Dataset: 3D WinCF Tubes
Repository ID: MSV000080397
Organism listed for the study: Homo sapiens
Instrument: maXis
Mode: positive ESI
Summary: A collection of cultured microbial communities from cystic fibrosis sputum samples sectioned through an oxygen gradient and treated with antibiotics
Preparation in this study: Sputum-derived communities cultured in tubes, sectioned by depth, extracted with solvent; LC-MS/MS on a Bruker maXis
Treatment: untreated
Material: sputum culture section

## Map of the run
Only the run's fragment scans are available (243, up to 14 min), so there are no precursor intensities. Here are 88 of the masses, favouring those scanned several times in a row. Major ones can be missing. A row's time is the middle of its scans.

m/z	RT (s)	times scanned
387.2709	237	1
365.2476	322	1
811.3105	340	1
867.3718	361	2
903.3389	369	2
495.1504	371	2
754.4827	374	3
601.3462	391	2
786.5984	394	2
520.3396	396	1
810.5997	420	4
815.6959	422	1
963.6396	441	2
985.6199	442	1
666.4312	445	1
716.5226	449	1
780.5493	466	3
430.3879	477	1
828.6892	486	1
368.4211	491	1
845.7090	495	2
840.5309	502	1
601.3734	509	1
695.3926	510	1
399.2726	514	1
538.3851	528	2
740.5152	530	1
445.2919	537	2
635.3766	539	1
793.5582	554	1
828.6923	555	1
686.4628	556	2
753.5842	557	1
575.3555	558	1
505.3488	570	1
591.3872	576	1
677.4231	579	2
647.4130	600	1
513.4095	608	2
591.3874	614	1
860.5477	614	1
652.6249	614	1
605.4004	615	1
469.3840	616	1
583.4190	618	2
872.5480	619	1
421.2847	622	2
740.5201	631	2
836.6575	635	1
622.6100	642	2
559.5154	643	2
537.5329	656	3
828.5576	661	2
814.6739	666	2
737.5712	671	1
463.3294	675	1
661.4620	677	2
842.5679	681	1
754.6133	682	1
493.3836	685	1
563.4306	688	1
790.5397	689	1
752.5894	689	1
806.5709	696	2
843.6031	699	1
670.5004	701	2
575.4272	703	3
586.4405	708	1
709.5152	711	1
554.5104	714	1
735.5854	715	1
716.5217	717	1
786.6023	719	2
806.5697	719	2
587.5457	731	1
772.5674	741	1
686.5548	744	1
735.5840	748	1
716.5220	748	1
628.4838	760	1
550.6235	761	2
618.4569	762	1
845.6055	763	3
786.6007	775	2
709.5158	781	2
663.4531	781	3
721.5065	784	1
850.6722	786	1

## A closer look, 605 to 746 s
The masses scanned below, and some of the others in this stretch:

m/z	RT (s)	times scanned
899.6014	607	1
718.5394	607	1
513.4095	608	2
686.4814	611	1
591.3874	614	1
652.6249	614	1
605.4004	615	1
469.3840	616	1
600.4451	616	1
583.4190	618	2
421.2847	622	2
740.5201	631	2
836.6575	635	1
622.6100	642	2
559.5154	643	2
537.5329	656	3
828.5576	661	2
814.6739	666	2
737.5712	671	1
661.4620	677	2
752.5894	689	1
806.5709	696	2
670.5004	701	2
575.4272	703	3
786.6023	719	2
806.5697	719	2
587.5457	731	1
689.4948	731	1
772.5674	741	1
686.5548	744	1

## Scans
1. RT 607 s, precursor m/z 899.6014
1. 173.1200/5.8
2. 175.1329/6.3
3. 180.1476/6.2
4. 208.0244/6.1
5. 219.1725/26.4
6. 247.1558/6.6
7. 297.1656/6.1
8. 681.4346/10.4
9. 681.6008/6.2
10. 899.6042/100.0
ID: Tentative composition C56H83O9+. This ion alone may not settle the call.
Annotated peaks:
  175.1329: C9H19O3+
  219.1725: C15H23O+
  681.4346: C41H61O8+
  899.6042: C56H83O9+ (precursor)

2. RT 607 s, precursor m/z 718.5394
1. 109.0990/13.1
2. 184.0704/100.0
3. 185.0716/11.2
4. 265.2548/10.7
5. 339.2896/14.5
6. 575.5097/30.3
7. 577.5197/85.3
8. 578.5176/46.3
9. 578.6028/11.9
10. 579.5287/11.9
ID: The ion is C39H77NO8P+. This scan alone may not settle the call.

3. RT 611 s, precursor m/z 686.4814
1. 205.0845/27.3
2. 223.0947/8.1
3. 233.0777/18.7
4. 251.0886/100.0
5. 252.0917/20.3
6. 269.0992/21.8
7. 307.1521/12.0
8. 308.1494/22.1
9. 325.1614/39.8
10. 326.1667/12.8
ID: Tentative composition C37H68NO10+. This ion alone may not settle the call.
Annotated peaks:
  205.0845: C12H13O3+
  223.0947: C12H15O4+
  251.0886: C13H15O5+
  269.0992: C13H17O6+
  307.1521: C17H23O5+
  308.1494: C16H22NO5+
  325.1614: C17H25O6+

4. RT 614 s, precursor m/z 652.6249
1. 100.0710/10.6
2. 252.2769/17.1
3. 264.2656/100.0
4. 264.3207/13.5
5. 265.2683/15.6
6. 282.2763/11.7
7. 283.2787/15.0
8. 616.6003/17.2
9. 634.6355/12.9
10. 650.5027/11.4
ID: Probably Cer 41:1;O3, C41H81NO4, as [M+H]+.
Annotated peaks:
  264.2656: C18H34N+
  282.2763: C18H36NO+
  616.6003: C41H78NO2+ (2 H2O lost)

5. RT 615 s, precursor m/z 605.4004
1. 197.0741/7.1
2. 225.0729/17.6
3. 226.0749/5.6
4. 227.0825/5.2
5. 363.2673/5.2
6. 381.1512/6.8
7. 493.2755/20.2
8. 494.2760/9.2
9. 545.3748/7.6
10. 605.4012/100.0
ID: Likely formula C33H58O8 ([M+Na]+, ion C33H58NaO8+). This scan alone may not settle the call.
Annotated peaks:
  225.0729: C9H14NaO5+
  381.1512: C17H26NaO8+
  493.2755: C25H42NaO8+ (C8H16 lost)
  545.3748: C31H54NaO6+ (C2H4O2 lost)

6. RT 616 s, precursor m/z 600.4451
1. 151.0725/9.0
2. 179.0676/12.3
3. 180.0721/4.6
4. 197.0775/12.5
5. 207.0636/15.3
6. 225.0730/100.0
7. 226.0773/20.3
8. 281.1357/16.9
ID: Elutes with scan 5, and together they fit one molecule, C33H58O8, as [M+Na]+ there and [M+NH4]+ here. That would make the ion C33H62NO8+.
Annotated peaks:
  207.0636: C11H11O4+
  225.0730: C11H13O5+
  281.1357: C15H21O5+

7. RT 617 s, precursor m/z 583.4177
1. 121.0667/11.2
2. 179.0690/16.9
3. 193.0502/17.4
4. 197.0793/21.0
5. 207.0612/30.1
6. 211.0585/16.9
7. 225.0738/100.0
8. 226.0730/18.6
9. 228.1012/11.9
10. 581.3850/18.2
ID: Appears at about the same time as scan 5, and the two masses fit one molecule, C33H58O8, as [M+Na]+ there and [M+H]+ here. That would make the ion C33H59O8+.
Annotated peaks:
  179.0690: C10H11O3+
  193.0502: C10H9O4+
  197.0793: C10H13O4+
  211.0585: C10H11O5+
  225.0738: C11H13O5+

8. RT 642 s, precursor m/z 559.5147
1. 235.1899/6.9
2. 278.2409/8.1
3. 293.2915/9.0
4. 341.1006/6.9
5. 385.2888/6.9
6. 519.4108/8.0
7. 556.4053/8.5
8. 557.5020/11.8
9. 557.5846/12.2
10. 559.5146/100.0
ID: Tentative composition C34H68N2NaO2+. This ion alone may not settle the call.

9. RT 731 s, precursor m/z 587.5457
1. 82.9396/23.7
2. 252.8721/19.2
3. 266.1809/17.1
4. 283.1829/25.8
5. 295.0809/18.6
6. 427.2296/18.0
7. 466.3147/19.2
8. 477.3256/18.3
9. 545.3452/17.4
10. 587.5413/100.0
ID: Tentative composition C36H72N2NaO2+. This ion alone may not settle the call. Some main peaks are unassigned, so the spectrum may be mixed.

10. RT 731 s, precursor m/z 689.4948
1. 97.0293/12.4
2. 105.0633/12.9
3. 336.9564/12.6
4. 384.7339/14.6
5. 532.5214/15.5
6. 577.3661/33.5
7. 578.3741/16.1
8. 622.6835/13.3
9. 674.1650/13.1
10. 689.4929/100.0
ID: By mass alone: 97.0293 C5H5O2+.

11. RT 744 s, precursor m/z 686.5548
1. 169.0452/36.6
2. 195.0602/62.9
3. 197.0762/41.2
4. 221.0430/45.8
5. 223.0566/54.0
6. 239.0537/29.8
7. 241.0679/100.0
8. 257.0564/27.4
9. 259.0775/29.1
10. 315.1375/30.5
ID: Tentative composition C39H76NO8+. This scan alone may not settle the call.

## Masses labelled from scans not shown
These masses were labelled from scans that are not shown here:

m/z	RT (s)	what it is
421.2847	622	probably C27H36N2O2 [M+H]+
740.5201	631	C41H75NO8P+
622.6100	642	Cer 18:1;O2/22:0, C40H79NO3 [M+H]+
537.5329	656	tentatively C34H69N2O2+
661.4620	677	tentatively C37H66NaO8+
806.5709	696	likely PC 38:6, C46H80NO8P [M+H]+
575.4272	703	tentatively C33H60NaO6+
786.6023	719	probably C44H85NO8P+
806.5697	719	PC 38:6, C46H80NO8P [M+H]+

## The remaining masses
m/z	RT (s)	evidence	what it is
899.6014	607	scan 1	tentatively C56H83O9+
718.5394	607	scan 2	probably C39H77NO8P+
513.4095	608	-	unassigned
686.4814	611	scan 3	tentatively C37H68NO10+
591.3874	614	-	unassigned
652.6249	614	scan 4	likely Cer 41:1;O3, C41H81NO4 [M+H]+
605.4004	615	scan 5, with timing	probably [M+Na]+ of the molecule that gives 600.4451 (C33H58O8)
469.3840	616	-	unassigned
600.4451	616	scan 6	probably C33H58O8 [M+NH4]+
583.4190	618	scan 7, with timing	probably [M+H]+ of the molecule that gives 600.4451 (C33H58O8)
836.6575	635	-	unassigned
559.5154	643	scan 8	tentatively C34H68N2NaO2+
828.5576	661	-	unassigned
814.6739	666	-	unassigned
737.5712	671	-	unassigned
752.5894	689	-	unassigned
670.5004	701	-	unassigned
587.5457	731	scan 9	tentatively C36H72N2NaO2+ (the spectrum may be mixed)
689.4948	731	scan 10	unassigned
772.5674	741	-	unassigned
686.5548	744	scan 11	tentatively C39H76NO8+

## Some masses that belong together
- At 616 s, 3 masses probably come from one molecule, C33H58O8: 600.4451 [M+NH4]+, 583.4190 [M+H]+ and 605.4004 [M+Na]+.